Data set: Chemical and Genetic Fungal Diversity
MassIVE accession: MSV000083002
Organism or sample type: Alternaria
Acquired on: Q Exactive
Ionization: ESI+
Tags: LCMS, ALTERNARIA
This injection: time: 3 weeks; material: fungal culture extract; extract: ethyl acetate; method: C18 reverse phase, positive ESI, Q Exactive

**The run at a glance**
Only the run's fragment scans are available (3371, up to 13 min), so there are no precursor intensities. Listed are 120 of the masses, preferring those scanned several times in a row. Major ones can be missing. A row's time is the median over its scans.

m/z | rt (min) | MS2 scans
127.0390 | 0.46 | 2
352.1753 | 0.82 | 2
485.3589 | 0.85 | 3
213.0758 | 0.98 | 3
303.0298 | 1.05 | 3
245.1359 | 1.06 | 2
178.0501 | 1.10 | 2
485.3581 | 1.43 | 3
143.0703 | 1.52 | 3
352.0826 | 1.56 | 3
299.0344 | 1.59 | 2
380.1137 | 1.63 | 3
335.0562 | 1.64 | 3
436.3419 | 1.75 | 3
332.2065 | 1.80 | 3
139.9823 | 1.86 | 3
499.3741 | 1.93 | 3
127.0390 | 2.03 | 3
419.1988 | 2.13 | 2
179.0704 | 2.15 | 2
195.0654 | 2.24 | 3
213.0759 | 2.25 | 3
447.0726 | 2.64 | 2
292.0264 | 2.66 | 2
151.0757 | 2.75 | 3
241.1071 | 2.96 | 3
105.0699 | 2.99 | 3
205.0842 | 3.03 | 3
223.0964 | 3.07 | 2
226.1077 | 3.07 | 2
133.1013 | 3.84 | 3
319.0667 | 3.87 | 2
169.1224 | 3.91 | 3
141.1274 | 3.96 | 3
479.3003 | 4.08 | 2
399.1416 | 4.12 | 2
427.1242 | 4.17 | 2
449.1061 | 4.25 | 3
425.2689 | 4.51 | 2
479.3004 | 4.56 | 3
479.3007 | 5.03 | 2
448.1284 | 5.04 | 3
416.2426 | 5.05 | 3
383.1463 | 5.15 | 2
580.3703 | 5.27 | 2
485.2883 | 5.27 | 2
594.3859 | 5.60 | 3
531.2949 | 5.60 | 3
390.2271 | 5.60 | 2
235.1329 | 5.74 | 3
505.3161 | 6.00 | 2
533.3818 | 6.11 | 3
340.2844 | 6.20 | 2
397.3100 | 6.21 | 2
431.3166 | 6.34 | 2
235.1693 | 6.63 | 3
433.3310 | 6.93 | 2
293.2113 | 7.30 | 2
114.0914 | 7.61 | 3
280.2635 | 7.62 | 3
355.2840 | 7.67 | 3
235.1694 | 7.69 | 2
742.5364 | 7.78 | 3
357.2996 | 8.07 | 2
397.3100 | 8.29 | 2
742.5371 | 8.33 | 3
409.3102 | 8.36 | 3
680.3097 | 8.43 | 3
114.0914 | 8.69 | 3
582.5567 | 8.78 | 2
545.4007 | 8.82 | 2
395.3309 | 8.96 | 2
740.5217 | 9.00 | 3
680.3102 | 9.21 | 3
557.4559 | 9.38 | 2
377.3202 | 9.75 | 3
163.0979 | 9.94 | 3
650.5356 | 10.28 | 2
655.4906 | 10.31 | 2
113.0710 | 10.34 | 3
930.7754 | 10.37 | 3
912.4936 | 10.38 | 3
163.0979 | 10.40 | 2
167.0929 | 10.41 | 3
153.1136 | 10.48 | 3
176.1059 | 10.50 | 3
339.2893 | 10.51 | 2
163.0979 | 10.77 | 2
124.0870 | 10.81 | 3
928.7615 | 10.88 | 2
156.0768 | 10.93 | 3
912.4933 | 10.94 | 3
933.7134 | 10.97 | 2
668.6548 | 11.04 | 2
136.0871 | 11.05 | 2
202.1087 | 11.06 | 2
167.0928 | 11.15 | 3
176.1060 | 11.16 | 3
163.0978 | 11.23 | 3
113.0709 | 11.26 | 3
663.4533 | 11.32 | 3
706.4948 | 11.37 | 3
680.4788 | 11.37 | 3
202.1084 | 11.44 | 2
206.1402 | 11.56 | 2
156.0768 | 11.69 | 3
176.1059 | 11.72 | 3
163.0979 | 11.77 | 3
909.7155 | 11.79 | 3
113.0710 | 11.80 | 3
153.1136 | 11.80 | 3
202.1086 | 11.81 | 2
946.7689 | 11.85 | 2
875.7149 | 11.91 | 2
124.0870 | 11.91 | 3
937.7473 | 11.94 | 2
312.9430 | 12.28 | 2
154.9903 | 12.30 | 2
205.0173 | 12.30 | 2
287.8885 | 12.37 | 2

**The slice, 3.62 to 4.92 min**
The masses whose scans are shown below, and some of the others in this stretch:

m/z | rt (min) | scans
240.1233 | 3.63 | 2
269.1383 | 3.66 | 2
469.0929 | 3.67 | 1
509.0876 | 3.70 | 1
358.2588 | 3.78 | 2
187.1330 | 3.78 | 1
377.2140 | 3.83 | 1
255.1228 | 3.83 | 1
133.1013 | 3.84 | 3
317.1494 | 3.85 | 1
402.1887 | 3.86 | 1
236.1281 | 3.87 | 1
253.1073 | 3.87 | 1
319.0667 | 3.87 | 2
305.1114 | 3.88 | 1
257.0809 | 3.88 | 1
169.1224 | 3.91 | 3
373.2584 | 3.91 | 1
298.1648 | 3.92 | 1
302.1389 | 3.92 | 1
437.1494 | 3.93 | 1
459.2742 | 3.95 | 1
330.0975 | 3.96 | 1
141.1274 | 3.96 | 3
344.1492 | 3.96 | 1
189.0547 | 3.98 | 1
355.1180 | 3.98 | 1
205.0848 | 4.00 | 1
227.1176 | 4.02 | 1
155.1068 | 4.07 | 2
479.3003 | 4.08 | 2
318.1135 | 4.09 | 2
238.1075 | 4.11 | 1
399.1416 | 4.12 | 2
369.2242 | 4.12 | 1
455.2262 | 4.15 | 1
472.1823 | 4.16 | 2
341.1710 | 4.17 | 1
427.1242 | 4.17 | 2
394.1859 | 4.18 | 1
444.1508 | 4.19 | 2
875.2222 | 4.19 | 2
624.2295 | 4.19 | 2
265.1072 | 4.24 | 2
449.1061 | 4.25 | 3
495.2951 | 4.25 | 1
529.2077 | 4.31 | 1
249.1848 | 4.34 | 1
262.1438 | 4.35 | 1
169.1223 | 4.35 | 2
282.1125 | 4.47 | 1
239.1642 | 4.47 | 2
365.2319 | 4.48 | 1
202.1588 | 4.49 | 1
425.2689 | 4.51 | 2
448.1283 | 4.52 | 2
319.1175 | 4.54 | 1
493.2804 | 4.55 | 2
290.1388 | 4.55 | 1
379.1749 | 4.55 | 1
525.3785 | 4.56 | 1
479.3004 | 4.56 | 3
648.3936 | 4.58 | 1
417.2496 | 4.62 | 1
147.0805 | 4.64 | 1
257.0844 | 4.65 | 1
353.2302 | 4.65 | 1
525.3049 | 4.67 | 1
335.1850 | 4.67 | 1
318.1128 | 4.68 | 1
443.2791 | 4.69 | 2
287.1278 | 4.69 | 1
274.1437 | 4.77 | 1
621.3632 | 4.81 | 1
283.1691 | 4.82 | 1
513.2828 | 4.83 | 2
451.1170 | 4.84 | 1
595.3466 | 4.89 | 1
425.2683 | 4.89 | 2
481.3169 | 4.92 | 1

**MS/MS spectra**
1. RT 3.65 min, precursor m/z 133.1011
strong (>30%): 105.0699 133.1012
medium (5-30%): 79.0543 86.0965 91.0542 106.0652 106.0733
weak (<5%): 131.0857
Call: The ion is C10H13+. Possibly formed in the source.
Peak formulas, by exact mass:
m/z 79.0543 C6H7+ (loss of C4H6)
m/z 91.0542 C7H7+ (loss of C3H6)
m/z 105.0699 C8H9+ (loss of C2H4)
m/z 133.1012 C10H13+ precursor

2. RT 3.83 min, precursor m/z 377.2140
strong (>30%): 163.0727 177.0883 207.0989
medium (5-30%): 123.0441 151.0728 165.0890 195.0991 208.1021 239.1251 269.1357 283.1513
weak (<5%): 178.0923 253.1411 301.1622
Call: Level 3: C14H28N6O6 | [M+H]+ | COCN(CO)c1nc(N(COC)COC)nc(N(COC)COC)n1 or isomer.
Peak formulas, by exact mass:
m/z 163.0727 C6H7N6+
m/z 177.0883 C7H9N6+
m/z 207.0989 C8H11N6O+
m/z 283.1513 C11H19N6O3+
m/z 301.1622 C11H21N6O4+ (loss of C3H8O2)

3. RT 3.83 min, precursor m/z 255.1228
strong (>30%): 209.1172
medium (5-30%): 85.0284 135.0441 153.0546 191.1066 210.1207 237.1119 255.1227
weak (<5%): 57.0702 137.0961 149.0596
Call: Ion C13H19O5+, likely [M+H]+ of C13H18O5; structure open.
Peak formulas, by exact mass:
m/z 85.0284 C4H5O2+
m/z 135.0441 C8H7O2+
m/z 153.0546 C8H9O3+
m/z 191.1066 C12H15O2+ (loss of CH2O2 + H2O)
m/z 209.1172 C12H17O3+ (loss of CH2O2)
m/z 237.1119 C13H17O4+ (loss of H2O)
m/z 255.1227 C13H19O5+ precursor

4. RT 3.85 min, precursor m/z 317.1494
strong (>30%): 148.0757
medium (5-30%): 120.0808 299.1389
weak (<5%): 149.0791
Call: Best ion formula, uncertain: C17H21N2O4+.
Peak formulas, by exact mass:
m/z 120.0808 C8H10N+
m/z 148.0757 C9H10NO+
m/z 299.1389 C17H19N2O3+ (loss of H2O)

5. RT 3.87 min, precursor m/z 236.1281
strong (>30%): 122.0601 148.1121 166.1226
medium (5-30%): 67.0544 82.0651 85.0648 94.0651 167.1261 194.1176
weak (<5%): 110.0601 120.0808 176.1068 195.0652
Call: The ion is C13H18NO3+.
Peak formulas, by exact mass:
m/z 67.0544 C5H7+
m/z 82.0651 C5H8N+
m/z 85.0648 C5H9O+
m/z 94.0651 C6H8N+
m/z 110.0601 C6H8NO+
m/z 122.0601 C7H8NO+
m/z 148.1121 C10H14N+ (loss of C3H4O3)
m/z 166.1226 C10H16NO+ (loss of C3H2O2)
m/z 194.1176 C11H16NO2+ (loss of C2H2O)

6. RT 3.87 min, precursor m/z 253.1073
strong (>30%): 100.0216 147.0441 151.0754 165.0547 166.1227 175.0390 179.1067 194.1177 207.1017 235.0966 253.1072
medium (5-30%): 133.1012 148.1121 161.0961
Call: The ion is C13H17O5+. This ion alone may not settle the call.
Peak formulas, by exact mass:
m/z 133.1012 C10H13+
m/z 147.0441 C9H7O2+
m/z 151.0754 C9H11O2+
m/z 161.0961 C11H13O+ (loss of C2H4O4)
m/z 165.0547 C9H9O3+ (loss of C4H8O2)
m/z 175.0390 C10H7O3+
m/z 179.1067 C11H15O2+ (loss of C2H2O3)
m/z 207.1017 C12H15O3+ (loss of CH2O2)
m/z 235.0966 C13H15O4+ (loss of H2O)
m/z 253.1072 C13H17O5+ precursor

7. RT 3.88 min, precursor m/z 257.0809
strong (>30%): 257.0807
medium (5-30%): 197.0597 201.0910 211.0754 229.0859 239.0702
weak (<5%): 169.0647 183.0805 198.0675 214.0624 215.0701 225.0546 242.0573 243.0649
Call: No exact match. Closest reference: (R)Semivioxanthin, COc1cc(O)c2c(O)c3c(cc2c1)CC(C)OC3=O ([M+H]+ 275.0914), shifted by -18.0106 (-H2O). Ion formula C15H13O4+. The scaffold is a hypothesis.
Peak formulas, by exact mass:
m/z 183.0805 C13H11O+ (loss of C2H2O3)
m/z 197.0597 C13H9O2+ (loss of C2H4O2)
m/z 198.0675 C13H10O2+•
m/z 201.0910 C13H13O2+ (loss of C2O2)
m/z 211.0754 C14H11O2+ (loss of CH2O2)
m/z 214.0624 C13H10O3+•
m/z 225.0546 C14H9O3+ (loss of CH4O)
m/z 229.0859 C14H13O3+ (loss of CO)
m/z 239.0702 C15H11O3+ (loss of H2O)
m/z 242.0573 C14H10O4+•
m/z 257.0807 C15H13O4+ precursor

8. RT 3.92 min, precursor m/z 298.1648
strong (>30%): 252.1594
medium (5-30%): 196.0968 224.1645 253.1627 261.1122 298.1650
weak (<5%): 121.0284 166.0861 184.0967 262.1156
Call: Ion C15H24NO5+, likely [M+H]+ of C15H23NO5; structure open.
Peak formulas, by exact mass:
m/z 166.0861 C9H12NO2+
m/z 196.0968 C10H14NO3+
m/z 224.1645 C13H22NO2+ (loss of C2H2O3)
m/z 252.1594 C14H22NO3+ (loss of CH2O2)
m/z 298.1650 C15H24NO5+ precursor

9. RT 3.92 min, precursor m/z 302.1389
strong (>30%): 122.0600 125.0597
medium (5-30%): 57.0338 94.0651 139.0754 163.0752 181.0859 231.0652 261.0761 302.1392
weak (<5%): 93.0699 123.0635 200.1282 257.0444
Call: Formula C17H19NO4 ([M+H]+), rings plus double bonds: 9. No structure assigned.
Peak formulas, by exact mass:
m/z 57.0338 C3H5O+
m/z 94.0651 C6H8N+
m/z 122.0600 C7H8NO+
m/z 125.0597 C7H9O2+
m/z 139.0754 C8H11O2+
m/z 163.0752 C10H11O2+
m/z 181.0859 C10H13O3+
m/z 231.0652 C13H11O4+ (loss of C4H9N)
m/z 302.1392 C17H20NO4+ precursor

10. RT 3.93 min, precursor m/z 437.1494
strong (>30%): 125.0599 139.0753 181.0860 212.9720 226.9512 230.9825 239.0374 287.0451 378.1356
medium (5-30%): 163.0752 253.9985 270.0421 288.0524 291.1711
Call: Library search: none. Tentative formulas, best first: C19H25N4O6S+, score 0.14. By mass alone: 125.0599 C7H9O2+.

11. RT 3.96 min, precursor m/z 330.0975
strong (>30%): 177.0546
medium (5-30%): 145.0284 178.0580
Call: Neutral formula C17H15NO6 ([M+H]+); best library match N-Feruloyl-5-hydroxyanthranilic acid, SMILES COc1cc(C=CC(=O)Nc2ccc(O)cc2C(=O)O)ccc1O.
Peak formulas, by exact mass:
m/z 145.0284 C9H5O2+
m/z 177.0546 C10H9O3+ feruloyl acylium

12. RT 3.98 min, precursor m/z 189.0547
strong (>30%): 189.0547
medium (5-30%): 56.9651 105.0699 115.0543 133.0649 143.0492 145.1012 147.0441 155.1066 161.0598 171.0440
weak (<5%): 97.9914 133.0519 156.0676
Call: The ion is C11H9O3+.
Peak formulas, by exact mass:
m/z 105.0699 C8H9+ (loss of C3O3)
m/z 115.0543 C9H7+ (loss of C2H2O3)
m/z 133.0649 C9H9O+ (loss of C2O2)
m/z 143.0492 C10H7O+ (loss of CH2O2)
m/z 147.0441 C9H7O2+ (loss of C2H2O)
m/z 161.0598 C10H9O2+ (loss of CO)
m/z 171.0440 C11H7O2+ (loss of H2O)
m/z 189.0547 C11H9O3+ precursor

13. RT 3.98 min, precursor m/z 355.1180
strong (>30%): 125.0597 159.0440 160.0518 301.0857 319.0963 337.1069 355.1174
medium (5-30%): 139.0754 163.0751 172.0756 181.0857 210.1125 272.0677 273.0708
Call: The ion is C20H19O6+.
Peak formulas, by exact mass:
m/z 125.0597 C7H9O2+
m/z 139.0754 C8H11O2+
m/z 159.0440 C10H7O2+
m/z 160.0518 C10H8O2+•
m/z 163.0751 C10H11O2+
m/z 181.0857 C10H13O3+
m/z 272.0677 C15H12O5+•
m/z 301.0857 C20H13O3+ (loss of 3 H2O)
m/z 319.0963 C20H15O4+ (loss of 2 H2O)
m/z 337.1069 C20H17O5+ (loss of H2O)
m/z 355.1174 C20H19O6+ precursor

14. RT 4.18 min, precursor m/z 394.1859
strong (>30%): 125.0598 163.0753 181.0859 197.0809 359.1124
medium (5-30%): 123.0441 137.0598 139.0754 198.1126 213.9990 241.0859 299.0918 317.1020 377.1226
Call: Ion C20H28NO7+, likely [M+NH4]+ of C20H24O7; structure open.
Peak formulas, by exact mass:
m/z 123.0441 C7H7O2+
m/z 125.0598 C7H9O2+
m/z 137.0598 C8H9O2+
m/z 139.0754 C8H11O2+
m/z 163.0753 C10H11O2+
m/z 181.0859 C10H13O3+
m/z 197.0809 C10H13O4+
m/z 198.1126 C10H16NO3+
m/z 213.9990 C7H4NO7+
m/z 299.0918 C17H15O5+
m/z 317.1020 C17H17O6+

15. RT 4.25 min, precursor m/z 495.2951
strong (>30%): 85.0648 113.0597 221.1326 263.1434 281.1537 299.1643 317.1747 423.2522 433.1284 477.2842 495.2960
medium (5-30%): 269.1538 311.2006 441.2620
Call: Ion C27H43O8+, likely [M+H]+ of C27H42O8; structure open.
Peak formulas, by exact mass:
m/z 85.0648 C5H9O+
m/z 113.0597 C6H9O2+
m/z 221.1326 C17H17+
m/z 263.1434 C19H19O+
m/z 269.1538 C18H21O2+
m/z 317.1747 C19H25O4+
m/z 423.2522 C27H35O4+
m/z 477.2842 C27H41O7+ (loss of H2O)
m/z 495.2960 C27H43O8+ precursor

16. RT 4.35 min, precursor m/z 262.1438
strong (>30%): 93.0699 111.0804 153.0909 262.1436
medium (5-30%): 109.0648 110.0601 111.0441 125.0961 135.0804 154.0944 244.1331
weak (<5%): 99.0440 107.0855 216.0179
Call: The ion is C15H20NO3+.
Peak formulas, by exact mass:
m/z 93.0699 C7H9+
m/z 109.0648 C7H9O+
m/z 110.0601 C6H8NO+
m/z 111.0441 C6H7O2+
m/z 111.0804 C7H11O+
m/z 125.0961 C8H13O+
m/z 135.0804 C9H11O+
m/z 153.0909 C9H13O2+
m/z 244.1331 C15H18NO2+ (loss of H2O)
m/z 262.1436 C15H20NO3+ precursor

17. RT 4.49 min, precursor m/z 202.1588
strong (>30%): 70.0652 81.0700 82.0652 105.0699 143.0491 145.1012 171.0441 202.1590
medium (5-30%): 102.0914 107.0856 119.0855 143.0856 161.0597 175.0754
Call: The ion is C14H20N+.
Peak formulas, by exact mass:
m/z 70.0652 C4H8N+
m/z 81.0700 C6H9+
m/z 82.0652 C5H8N+
m/z 105.0699 C8H9+ (loss of C6H11N)
m/z 107.0856 C8H11+ (loss of C6H9N)
m/z 119.0855 C9H11+ (loss of C5H9N)
m/z 143.0856 C11H11+ (loss of C3H9N)
m/z 145.1012 C11H13+ (loss of C3H7N)
m/z 202.1590 C14H20N+ precursor

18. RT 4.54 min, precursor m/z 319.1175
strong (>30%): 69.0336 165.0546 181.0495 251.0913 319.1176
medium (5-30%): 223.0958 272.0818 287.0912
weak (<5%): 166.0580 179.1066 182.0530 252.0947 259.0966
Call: C17H18O6, seen as [M+H]+. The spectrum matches Dechlorogriseofulvin, COC1=CC(=O)CC(C)C12Oc1cc(OC)cc(OC)c1C2=O (MSI level 2).
Peak formulas, by exact mass:
m/z 69.0336 C4H5O+
m/z 165.0546 C9H9O3+
m/z 181.0495 C9H9O4+
m/z 223.0958 C12H15O4+ (loss of C5H4O2)
m/z 251.0913 C13H15O5+ (loss of C4H4O)
m/z 259.0966 C15H15O4+ (loss of C2H4O2)
m/z 287.0912 C16H15O5+ (loss of CH4O)
m/z 319.1176 C17H19O6+ precursor

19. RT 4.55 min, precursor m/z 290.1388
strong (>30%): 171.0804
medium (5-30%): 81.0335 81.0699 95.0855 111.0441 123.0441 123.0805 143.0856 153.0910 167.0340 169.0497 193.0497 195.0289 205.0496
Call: The ion is C16H20NO4+.
Peak formulas, by exact mass:
m/z 81.0335 C5H5O+
m/z 81.0699 C6H9+
m/z 95.0855 C7H11+
m/z 111.0441 C6H7O2+
m/z 123.0441 C7H7O2+
m/z 123.0805 C8H11O+
m/z 143.0856 C11H11+
m/z 153.0910 C9H13O2+
m/z 167.0340 C8H7O4+
m/z 169.0497 C8H9O4+
m/z 171.0804 C12H11O+
m/z 193.0497 C10H9O4+ (loss of C6H11N)
m/z 205.0496 C11H9O4+ (loss of C5H11N)

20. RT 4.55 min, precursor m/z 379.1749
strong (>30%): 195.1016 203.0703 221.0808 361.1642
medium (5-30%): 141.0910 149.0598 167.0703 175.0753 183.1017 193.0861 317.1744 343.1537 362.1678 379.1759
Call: Ion C20H27O7+, likely [M+H]+ of C20H26O7; structure open.
Peak formulas, by exact mass:
m/z 141.0910 C8H13O2+
m/z 149.0598 C9H9O2+
m/z 167.0703 C9H11O3+
m/z 175.0753 C11H11O2+
m/z 183.1017 C10H15O3+
m/z 193.0861 C11H13O3+
m/z 195.1016 C11H15O3+
m/z 203.0703 C12H11O3+
m/z 221.0808 C12H13O4+
m/z 317.1744 C19H25O4+ (loss of CH2O3)
m/z 343.1537 C20H23O5+ (loss of 2 H2O)
m/z 361.1642 C20H25O6+ (loss of H2O)
m/z 379.1759 C20H27O7+ precursor

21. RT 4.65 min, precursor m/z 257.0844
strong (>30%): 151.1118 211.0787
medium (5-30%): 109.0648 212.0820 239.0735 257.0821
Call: Ion C12H17O4S+, likely [M+H]+ of C12H16O4S; structure open.
Peak formulas, by exact mass:
m/z 109.0648 C7H9O+
m/z 151.1118 C10H15O+
m/z 211.0787 C11H15O2S+ (loss of CH2O2)
m/z 239.0735 C12H15O3S+ (loss of H2O)
m/z 257.0821 C12H17O4S+ precursor

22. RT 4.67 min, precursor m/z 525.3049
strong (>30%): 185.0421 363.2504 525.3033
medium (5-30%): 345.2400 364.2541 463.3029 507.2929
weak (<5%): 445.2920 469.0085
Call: Ion C26H46NaO9+, likely [M+Na]+ of C26H46O9; structure open.
Peak formulas, by exact mass:
m/z 185.0421 C6H10NaO5+
m/z 345.2400 C20H34NaO3+
m/z 363.2504 C20H36NaO4+
m/z 445.2920 C25H42NaO5+ (loss of CH4O4)
m/z 463.3029 C25H44NaO6+ (loss of CH2O3)
m/z 507.2929 C26H44NaO8+ (loss of H2O)
m/z 525.3033 C26H46NaO9+ precursor

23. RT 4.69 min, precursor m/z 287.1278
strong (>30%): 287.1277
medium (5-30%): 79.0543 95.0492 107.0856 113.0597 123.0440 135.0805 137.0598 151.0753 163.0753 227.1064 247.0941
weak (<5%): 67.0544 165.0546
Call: The ion is C17H19O4+.
Peak formulas, by exact mass:
m/z 67.0544 C5H7+
m/z 79.0543 C6H7+
m/z 95.0492 C6H7O+
m/z 107.0856 C8H11+
m/z 113.0597 C6H9O2+
m/z 123.0440 C7H7O2+
m/z 135.0805 C9H11O+
m/z 137.0598 C8H9O2+
m/z 151.0753 C9H11O2+
m/z 163.0753 C10H11O2+
m/z 165.0546 C9H9O3+
m/z 227.1064 C15H15O2+ (loss of C2H4O2)
m/z 287.1277 C17H19O4+ precursor

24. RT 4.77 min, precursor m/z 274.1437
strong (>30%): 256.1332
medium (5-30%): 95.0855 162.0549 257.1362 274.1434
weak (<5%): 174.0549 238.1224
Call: Ion C16H20NO3+, likely [M+H]+ of C16H19NO3; structure open.
Peak formulas, by exact mass:
m/z 95.0855 C7H11+
m/z 162.0549 C9H8NO2+
m/z 256.1332 C16H18NO2+ (loss of H2O)
m/z 274.1434 C16H20NO3+ precursor

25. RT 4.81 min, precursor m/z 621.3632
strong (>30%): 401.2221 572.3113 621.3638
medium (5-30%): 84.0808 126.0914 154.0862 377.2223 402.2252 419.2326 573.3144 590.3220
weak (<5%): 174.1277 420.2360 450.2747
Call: Best ion formula, uncertain: C30H54KN4O7+. This ion alone may not settle the call.
Peak formulas, by exact mass:
m/z 84.0808 C5H10N+
m/z 126.0914 C7H12NO+
m/z 154.0862 C8H12NO2+
m/z 450.2747 C27H36N3O3+
m/z 572.3113 C29H47KN3O6+
m/z 590.3220 C29H49KN3O7+ (loss of CH5N)
m/z 621.3638 C30H54KN4O7+ precursor

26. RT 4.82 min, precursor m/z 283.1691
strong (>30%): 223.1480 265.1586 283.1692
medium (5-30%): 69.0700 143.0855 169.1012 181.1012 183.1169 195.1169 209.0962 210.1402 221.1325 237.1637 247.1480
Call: The ion is C19H23O2+.
Peak formulas, by exact mass:
m/z 69.0700 C5H9+
m/z 143.0855 C11H11+
m/z 169.1012 C13H13+
m/z 181.1012 C14H13+
m/z 183.1169 C14H15+
m/z 195.1169 C15H15+ (loss of C4H8O2)
m/z 209.0962 C15H13O+ (loss of C4H10O)
m/z 210.1402 C16H18+•
m/z 221.1325 C17H17+ (loss of C2H6O2)
m/z 223.1480 C17H19+ (loss of C2H4O2)
m/z 237.1637 C18H21+ (loss of CH2O2)
m/z 247.1480 C19H19+ (loss of 2 H2O)
m/z 265.1586 C19H21O+ (loss of H2O)
m/z 283.1692 C19H23O2+ precursor

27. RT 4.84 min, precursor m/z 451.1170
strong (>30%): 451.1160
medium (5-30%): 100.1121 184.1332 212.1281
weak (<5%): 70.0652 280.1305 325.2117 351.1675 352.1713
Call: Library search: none. Formula: undetermined. By mass alone: 100.1121 C6H14N+, 70.0652 C4H8N+. Possible markers: 70.0652 (proline immonium).

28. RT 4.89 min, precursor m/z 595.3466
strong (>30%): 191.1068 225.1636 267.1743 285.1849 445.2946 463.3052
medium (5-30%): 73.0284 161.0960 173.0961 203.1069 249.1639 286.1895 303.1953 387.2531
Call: Ion C32H51O10+, likely [M+H]+ of C32H50O10; structure open.
Peak formulas, by exact mass:
m/z 73.0284 C3H5O2+
m/z 161.0960 C11H13O+
m/z 173.0961 C12H13O+
m/z 191.1068 C12H15O2+
m/z 203.1069 C13H15O2+
m/z 225.1636 C17H21+
m/z 249.1639 C19H21+
m/z 267.1743 C19H23O+
m/z 285.1849 C19H25O2+
m/z 303.1953 C19H27O3+
m/z 387.2531 C24H35O4+
m/z 445.2946 C27H41O5+
m/z 463.3052 C27H43O6+

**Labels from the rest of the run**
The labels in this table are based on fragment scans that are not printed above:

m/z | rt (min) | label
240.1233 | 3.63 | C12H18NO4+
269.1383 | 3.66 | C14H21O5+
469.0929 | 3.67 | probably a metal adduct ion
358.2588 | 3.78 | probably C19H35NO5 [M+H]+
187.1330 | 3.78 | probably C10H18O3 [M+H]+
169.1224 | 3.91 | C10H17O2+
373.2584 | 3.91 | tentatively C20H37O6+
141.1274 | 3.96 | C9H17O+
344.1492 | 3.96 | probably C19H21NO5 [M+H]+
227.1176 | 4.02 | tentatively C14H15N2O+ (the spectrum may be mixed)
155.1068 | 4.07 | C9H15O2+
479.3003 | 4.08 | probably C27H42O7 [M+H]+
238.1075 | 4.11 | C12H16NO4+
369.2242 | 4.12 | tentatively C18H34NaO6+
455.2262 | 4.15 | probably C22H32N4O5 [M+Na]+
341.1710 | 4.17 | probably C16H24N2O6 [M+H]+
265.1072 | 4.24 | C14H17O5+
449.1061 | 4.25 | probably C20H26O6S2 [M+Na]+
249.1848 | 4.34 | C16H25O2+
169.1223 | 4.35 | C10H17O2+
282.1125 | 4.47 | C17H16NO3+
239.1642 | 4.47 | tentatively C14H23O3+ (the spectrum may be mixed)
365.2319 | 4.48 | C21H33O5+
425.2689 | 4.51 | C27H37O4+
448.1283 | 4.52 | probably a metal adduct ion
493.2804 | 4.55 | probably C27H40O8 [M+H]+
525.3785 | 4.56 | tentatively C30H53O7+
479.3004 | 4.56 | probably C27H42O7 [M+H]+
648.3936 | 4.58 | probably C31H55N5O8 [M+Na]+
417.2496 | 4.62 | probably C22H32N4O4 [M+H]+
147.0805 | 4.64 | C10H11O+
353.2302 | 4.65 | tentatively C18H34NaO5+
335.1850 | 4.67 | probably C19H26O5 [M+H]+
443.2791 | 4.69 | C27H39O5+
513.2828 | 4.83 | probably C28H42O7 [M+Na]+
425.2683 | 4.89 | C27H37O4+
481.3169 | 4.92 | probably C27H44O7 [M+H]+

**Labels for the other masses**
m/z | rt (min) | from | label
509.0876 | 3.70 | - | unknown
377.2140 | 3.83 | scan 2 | tentatively COCN(CO)c1nc(N(COC)COC)nc(N(COC)COC)n1 or an isomer, C14H28N6O6 [M+H]+, usually a lab contaminant
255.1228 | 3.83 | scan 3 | probably C13H18O5 [M+H]+
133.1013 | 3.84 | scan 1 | C10H13+
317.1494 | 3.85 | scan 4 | tentatively C17H21N2O4+
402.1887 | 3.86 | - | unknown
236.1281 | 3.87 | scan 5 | C13H18NO3+
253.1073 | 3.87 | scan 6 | probably C13H17O5+
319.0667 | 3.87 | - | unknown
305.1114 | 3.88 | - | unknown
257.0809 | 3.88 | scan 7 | C15H13O4+
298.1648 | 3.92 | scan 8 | probably C15H23NO5 [M+H]+
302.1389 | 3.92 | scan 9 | probably C17H19NO4 [M+H]+
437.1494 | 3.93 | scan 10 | unknown
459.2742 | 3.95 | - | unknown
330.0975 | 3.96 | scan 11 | putatively N-Feruloyl-5-hydroxyanthranilic acid, C17H15NO6 [M+H]+
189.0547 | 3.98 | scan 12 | C11H9O3+
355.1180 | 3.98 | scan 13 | C20H19O6+
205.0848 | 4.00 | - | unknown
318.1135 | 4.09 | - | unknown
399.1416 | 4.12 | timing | probably [M+Na]+ of the molecule that gives 394.1859 (C20H24O7)
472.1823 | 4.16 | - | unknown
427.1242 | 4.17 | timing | probably [M+H]+ of the molecule that gives 449.1061 (C20H26O6S2)
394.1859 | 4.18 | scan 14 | probably C20H24O7 [M+NH4]+
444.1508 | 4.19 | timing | probably [M+NH4]+ of the molecule that gives 449.1061 (C20H26O6S2)
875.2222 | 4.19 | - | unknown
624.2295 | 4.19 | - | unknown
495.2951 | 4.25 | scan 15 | probably C27H42O8 [M+H]+
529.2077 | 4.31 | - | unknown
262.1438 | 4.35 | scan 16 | C15H20NO3+
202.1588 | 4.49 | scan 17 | C14H20N+
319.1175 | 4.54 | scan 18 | putatively Dechlorogriseofulvin, C17H18O6 [M+H]+
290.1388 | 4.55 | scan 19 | C16H20NO4+
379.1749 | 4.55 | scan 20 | probably C20H26O7 [M+H]+
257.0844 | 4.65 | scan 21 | probably C12H16O4S [M+H]+
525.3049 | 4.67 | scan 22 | probably C26H46O9 [M+Na]+
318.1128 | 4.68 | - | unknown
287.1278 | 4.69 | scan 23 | C17H19O4+
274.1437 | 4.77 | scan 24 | probably C16H19NO3 [M+H]+
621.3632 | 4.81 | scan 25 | tentatively C30H54KN4O7+
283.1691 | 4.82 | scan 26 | C19H23O2+
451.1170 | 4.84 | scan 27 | unknown
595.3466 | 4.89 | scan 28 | probably C32H50O10 [M+H]+

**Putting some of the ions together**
- At 4.18 min, 2 masses probably come from one molecule, C20H24O7: 394.1859 [M+NH4]+ and 399.1416 [M+Na]+.
- At 4.25 min, 3 masses probably come from one molecule, C20H26O6S2: 449.1061 [M+Na]+, 427.1242 [M+H]+ and 444.1508 [M+NH4]+.